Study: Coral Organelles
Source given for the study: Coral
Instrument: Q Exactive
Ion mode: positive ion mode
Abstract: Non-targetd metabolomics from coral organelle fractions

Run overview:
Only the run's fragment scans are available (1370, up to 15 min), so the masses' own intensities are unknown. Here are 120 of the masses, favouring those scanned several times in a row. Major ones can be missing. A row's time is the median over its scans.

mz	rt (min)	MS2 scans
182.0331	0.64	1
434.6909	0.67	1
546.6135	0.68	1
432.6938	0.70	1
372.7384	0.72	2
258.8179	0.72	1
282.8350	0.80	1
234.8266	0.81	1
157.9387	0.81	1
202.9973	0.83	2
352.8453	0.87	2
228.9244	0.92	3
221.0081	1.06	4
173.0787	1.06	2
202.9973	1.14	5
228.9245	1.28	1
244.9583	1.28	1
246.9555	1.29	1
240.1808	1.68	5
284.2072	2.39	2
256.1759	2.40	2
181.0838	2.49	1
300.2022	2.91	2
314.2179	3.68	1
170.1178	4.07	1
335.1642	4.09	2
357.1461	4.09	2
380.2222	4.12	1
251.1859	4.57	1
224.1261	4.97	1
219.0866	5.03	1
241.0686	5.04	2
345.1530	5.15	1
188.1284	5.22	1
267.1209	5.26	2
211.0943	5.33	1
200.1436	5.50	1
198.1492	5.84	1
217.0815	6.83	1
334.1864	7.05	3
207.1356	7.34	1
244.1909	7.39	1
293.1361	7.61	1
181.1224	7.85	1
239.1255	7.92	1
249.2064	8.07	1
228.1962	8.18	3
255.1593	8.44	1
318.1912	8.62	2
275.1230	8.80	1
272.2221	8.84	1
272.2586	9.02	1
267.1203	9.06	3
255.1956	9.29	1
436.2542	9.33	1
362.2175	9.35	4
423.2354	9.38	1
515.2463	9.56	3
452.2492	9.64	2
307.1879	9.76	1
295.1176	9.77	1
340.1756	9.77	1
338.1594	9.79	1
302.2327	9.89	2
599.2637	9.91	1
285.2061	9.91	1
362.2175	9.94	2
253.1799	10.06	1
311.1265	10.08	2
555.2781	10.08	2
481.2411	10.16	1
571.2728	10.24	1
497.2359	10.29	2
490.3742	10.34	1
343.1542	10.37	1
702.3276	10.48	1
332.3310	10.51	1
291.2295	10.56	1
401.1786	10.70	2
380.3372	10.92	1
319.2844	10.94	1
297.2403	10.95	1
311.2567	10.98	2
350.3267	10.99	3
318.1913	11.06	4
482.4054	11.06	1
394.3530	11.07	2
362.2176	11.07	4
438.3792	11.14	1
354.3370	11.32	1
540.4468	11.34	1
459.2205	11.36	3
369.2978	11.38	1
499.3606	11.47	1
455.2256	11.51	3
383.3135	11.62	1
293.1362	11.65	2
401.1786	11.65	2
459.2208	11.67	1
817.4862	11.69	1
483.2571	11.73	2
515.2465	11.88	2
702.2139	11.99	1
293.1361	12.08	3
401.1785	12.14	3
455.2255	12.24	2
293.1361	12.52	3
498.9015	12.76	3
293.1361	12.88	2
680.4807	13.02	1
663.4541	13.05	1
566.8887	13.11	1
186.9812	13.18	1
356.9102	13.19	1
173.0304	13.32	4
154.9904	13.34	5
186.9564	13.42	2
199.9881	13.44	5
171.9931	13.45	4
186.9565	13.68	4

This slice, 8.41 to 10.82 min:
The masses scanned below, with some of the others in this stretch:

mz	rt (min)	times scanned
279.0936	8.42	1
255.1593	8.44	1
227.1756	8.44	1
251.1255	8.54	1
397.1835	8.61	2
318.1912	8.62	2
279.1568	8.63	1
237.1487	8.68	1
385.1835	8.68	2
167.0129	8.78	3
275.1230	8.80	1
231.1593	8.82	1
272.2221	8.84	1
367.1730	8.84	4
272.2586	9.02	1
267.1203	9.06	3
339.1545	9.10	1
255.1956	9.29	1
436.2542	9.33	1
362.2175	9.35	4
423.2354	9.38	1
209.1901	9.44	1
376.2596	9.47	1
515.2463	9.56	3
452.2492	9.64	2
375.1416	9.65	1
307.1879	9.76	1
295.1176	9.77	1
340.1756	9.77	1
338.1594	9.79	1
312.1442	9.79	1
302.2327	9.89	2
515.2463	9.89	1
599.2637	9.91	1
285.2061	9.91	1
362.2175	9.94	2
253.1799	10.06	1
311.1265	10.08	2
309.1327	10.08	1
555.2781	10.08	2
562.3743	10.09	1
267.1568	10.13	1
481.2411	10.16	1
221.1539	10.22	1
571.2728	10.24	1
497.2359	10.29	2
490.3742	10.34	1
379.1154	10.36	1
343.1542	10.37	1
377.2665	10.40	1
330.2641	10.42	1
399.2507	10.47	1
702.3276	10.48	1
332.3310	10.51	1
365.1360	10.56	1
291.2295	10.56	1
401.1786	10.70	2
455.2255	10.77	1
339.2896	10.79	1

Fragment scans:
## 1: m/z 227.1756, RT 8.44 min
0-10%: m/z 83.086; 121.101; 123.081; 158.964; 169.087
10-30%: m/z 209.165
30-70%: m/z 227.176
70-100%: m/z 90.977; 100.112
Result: Composition C12H23N2O2+; not identified further. This scan alone may not settle the call.

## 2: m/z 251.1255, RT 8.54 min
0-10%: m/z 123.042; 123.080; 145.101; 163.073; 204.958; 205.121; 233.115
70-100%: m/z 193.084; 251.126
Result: Likely formula C12H20O4 ([M+Na]+, ion C12H20NaO4+).

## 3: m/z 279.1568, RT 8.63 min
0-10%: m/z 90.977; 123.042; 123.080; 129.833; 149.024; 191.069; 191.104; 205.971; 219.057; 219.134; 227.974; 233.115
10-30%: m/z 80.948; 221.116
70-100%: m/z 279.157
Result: Tentative composition C14H24NaO4+.

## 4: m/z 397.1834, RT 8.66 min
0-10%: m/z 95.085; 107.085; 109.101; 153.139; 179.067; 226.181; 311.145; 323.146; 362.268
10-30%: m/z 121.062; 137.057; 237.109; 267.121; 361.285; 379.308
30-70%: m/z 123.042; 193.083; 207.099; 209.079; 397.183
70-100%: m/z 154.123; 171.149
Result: Likely formula C18H30O8 ([M+Na]+, ion C18H30NaO8+). This scan alone may not settle the call.

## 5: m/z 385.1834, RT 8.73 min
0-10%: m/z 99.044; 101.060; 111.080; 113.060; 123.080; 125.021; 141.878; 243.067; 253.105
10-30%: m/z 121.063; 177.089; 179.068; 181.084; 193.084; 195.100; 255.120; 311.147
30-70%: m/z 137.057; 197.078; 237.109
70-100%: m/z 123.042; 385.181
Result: Candidate ion formulas, none certain: C17H30NaO8+ 0.30. By mass alone: 113.060 C6H9O2+, 111.080 C7H11O+, 101.060 C5H9O2+, 99.044 C5H7O2+.

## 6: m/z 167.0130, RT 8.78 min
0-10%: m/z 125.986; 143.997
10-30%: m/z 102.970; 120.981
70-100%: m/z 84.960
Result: Likely inorganic or metal-containing ion.

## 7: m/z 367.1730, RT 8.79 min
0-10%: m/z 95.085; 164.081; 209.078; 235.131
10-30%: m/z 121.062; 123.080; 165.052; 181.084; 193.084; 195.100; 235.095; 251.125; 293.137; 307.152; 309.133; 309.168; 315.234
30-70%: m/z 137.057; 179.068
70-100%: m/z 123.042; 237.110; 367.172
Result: Likely formula C17H28O7 ([M+Na]+, ion C17H28NaO7+).

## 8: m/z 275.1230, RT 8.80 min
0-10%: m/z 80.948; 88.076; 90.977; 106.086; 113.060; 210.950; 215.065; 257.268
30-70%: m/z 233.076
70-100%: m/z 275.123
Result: Precursor loses C3H6 to 233.076. By mass alone: 106.086 C4H12NO2+, 88.076 C4H10NO+.

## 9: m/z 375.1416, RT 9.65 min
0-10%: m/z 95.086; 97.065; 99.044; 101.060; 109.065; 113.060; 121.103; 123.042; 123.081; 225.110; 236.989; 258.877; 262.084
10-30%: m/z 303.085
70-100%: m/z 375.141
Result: Tentative composition C18H24NaO7+.

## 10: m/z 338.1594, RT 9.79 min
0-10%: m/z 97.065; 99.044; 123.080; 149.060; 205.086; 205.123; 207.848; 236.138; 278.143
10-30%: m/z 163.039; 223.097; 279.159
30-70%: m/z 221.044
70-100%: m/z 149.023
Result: Assigned product ions: 279.159 C16H23O4+, 221.044 C11H9O5+, 149.023 C8H5O3+. Tentative composition C17H24NO6+.

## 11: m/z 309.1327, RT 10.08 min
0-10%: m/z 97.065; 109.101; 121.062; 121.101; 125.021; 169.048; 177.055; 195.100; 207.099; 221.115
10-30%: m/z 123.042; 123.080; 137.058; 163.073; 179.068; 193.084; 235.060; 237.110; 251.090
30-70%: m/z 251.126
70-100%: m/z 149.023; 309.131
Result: By mass alone: 121.101 C9H13+, 109.101 C8H13+, 97.065 C6H9O+.

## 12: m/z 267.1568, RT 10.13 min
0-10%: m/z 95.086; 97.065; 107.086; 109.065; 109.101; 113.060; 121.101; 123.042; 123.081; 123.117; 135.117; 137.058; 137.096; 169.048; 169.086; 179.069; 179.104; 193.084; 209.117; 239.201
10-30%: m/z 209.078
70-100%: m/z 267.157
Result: Tentative composition C13H24NaO4+. The call may need more than this one scan.
Structure candidates for C13H24O4 [M+Na]+, most likely first: Brassylic acid, O=C(O)CCCCCCCCCCCC(=O)O: 0.07; 12-methoxy-12-oxododecanoic acid, COC(=O)CCCCCCCCCCC(=O)O: 0.03; something else: 0.90

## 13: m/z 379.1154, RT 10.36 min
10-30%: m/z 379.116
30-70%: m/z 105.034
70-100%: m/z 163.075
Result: Fragments: 163.075 C10H11O2+, 105.034 C7H5O+. Likely formula C20H20O6 ([M+Na]+, ion C20H20NaO6+). Class: Benzene and substituted derivatives.
Structure candidates for C20H20O6 [M+Na]+, most likely first: CC(COC(=O)C(C)OC(=O)c1ccccc1)OC(=O)c1ccccc1 (in silico): 0.06; CC(COC(=O)c1ccccc1)OC(=O)C(C)OC(=O)c1ccccc1 (in silico): 0.04; something else: 0.90

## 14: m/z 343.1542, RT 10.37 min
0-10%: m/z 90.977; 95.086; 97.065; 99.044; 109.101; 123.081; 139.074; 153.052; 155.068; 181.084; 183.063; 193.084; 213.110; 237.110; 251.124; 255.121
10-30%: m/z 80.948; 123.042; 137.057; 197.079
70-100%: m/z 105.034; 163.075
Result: Tentatively Di(propylene glycol) dibenzoate, CC(COCC(C)OC(=O)c1ccccc1)OC(=O)c1ccccc1 (C20H22O5, [M+H]+). Class: Benzene and substituted derivatives.
Structure candidates for C20H22O5 [M+H]+, most likely first: Di(propylene glycol) dibenzoate, CC(COCC(C)OC(=O)c1ccccc1)OC(=O)c1ccccc1: 0.52; 3-(3-benzoyloxypropoxy)propyl benzoate, O=C(OCCCOCCCOC(=O)c1ccccc1)c1ccccc1: 0.08; 2-(2-benzoyloxypropoxy)propyl benzoate, CC(COC(=O)c1ccccc1)OCC(C)OC(=O)c1ccccc1: 0.05; something else: 0.35

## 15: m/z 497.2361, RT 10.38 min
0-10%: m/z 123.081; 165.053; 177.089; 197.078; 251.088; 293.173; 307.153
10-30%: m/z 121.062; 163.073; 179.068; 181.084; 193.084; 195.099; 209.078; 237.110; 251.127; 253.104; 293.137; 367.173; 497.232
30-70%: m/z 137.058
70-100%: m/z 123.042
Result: Likely formula C23H38O10 ([M+Na]+, ion C23H38NaO10+).

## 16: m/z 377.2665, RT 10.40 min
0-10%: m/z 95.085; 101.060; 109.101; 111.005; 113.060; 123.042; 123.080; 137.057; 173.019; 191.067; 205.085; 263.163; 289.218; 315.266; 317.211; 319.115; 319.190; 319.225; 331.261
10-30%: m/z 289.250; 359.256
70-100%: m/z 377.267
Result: Assigned product ions: 359.256 C21H36NaO3+, 319.225 C18H32NaO3+, 315.266 C20H36NaO+, 289.250 C18H34NaO+. Likely formula C21H38O4 ([M+Na]+, ion C21H38NaO4+).
Structure candidates for C21H38O4 [M+Na]+, most likely first: Rioprostil, CCCCC(C)(O)CC=CC1C(O)CC(=O)C1CCCCCCCO: 0.12; CCCCC(CC)CC(C)=CC1(CC)CC(CC)C(CC(=O)O)OO1: 0.06; something else: 0.82

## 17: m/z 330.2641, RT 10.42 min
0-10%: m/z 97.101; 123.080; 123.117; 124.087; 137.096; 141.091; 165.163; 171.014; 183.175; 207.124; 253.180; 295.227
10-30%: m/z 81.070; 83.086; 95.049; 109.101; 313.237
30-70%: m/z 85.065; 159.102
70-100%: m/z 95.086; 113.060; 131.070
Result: Composition C18H36NO4+; not identified further.

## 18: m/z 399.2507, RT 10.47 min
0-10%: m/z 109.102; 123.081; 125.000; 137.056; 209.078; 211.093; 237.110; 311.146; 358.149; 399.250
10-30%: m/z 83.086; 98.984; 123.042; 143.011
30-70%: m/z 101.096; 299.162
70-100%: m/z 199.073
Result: [M+H]+ of C18H39O7P. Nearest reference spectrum Tri(butoxyethyl)phosphate, CCCCOCCOP(=O)(OCCOCCCC)OCCOCCCC; the fit is partial, so an isomer is as likely. Belongs to Organic acids and derivatives / Organic phosphoric acids and derivatives.

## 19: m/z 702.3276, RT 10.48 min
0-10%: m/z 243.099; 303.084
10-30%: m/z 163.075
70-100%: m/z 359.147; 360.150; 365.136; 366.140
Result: Tentative composition C40H48NO10+. This ion alone may not settle the call.

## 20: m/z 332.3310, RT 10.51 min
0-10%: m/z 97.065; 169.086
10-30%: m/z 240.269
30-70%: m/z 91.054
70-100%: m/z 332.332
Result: [M]+ of C23H42N: Benzyl-dimethyl-tetradecylammonium, CCCCCCCCCCCCCC[N+](C)(C)Cc1ccccc1, or an isomer much like it. Class: Benzene and substituted derivatives.

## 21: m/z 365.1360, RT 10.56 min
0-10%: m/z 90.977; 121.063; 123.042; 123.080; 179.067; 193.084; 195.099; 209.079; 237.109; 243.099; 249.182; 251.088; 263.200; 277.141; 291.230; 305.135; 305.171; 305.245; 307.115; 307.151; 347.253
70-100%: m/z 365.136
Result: Likely formula C20H22O5 ([M+Na]+, ion C20H22NaO5+).

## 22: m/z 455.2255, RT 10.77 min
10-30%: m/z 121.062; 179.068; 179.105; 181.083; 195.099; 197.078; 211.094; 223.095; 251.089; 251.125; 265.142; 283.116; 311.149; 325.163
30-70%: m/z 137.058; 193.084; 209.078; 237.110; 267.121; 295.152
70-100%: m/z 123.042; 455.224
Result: Likely formula C21H36O9 ([M+Na]+, ion C21H36NaO9+).

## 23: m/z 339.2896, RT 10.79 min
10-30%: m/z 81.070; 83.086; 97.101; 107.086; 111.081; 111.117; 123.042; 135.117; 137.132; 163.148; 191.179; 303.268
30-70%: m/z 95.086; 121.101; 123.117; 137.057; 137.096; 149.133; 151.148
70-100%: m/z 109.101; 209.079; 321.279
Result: Assigned product ions: 321.279 C21H37O2+, 151.148 C11H19+, 137.096 C9H13O+, 123.117 C9H15+, 109.101 C8H13+, 95.086 C7H11+. Composition C21H39O3+; not identified further.

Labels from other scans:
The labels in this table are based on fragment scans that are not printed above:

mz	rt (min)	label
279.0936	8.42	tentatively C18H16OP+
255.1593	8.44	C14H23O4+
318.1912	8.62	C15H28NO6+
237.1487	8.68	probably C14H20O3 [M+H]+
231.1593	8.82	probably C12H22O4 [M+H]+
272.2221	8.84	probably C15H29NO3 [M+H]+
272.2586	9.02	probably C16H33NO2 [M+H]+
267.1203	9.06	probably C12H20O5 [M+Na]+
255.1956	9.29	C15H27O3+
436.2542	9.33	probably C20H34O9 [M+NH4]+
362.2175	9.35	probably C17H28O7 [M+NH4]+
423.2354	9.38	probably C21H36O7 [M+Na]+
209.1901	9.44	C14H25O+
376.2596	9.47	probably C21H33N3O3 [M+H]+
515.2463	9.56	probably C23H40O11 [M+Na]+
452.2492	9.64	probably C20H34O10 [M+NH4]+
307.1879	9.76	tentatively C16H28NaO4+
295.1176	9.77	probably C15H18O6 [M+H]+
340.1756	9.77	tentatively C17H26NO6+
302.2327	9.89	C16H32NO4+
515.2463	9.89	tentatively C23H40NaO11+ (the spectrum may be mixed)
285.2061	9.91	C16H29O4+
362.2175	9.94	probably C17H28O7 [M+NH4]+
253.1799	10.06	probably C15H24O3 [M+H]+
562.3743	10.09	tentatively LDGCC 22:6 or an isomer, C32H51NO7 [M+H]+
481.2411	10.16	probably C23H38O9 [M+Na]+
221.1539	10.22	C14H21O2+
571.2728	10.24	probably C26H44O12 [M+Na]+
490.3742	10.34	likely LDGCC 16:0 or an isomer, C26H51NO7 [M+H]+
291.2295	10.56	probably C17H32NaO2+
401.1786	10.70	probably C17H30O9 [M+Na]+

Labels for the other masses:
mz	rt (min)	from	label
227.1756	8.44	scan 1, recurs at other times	probably C12H23N2O2+ (perhaps background, or a peak's tail)
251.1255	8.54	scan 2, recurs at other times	probably C12H20O4 [M+Na]+ (perhaps background, or a peak's tail)
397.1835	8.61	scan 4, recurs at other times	probably C18H30O8 [M+Na]+ (perhaps background, or a peak's tail)
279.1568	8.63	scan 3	tentatively C14H24NaO4+
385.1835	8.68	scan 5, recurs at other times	unlabelled (perhaps background, or a peak's tail)
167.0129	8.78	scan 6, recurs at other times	probably an inorganic or metal-containing ion (perhaps background, or a peak's tail)
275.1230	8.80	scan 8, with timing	probably [M+2Na-H]+ of the molecule that gives 231.1593 (C12H22O4)
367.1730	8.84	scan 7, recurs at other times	probably C17H28O7 [M+Na]+ (perhaps background, or a peak's tail)
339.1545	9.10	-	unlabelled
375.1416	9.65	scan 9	tentatively C18H24NaO7+
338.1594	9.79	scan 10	tentatively C17H24NO6+
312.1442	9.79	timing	probably [M+NH4]+ of the molecule that gives 295.1176 (C15H18O6)
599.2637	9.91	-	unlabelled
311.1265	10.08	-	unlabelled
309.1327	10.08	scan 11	unlabelled
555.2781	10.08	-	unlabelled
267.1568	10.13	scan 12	tentatively C13H24NaO4+
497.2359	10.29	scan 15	probably C23H38O10 [M+Na]+
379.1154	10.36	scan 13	probably C20H20O6 [M+Na]+
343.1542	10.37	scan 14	tentatively Di(propylene glycol) dibenzoate, C20H22O5 [M+H]+, usually a lab contaminant
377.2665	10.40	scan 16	probably C21H38O4 [M+Na]+
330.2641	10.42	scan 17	C18H36NO4+
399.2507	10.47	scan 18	tentatively Tri(butoxyethyl)phosphate or an isomer, C18H39O7P [M+H]+, usually a lab contaminant
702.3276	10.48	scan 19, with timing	probably [2M+NH4]+ of the molecule that gives 365.1360 (C20H22O5)
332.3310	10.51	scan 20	Benzyl-dimethyl-tetradecylammonium or an isomer, C23H42N [M]+, usually a lab contaminant
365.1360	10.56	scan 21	probably C20H22O5 [M+Na]+
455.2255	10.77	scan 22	probably C21H36O9 [M+Na]+
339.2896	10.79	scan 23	C21H39O3+

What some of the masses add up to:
- At 8.82 min, 2 masses probably come from one molecule, C12H22O4: 231.1593 [M+H]+ and 275.1230 [M+2Na-H]+.
- At 9.77 min, 2 masses probably come from one molecule, C15H18O6: 295.1176 [M+H]+ and 312.1442 [M+NH4]+.
- At 10.56 min, 2 masses probably come from one molecule, C20H22O5: 365.1360 [M+Na]+ and 702.3276 [2M+NH4]+.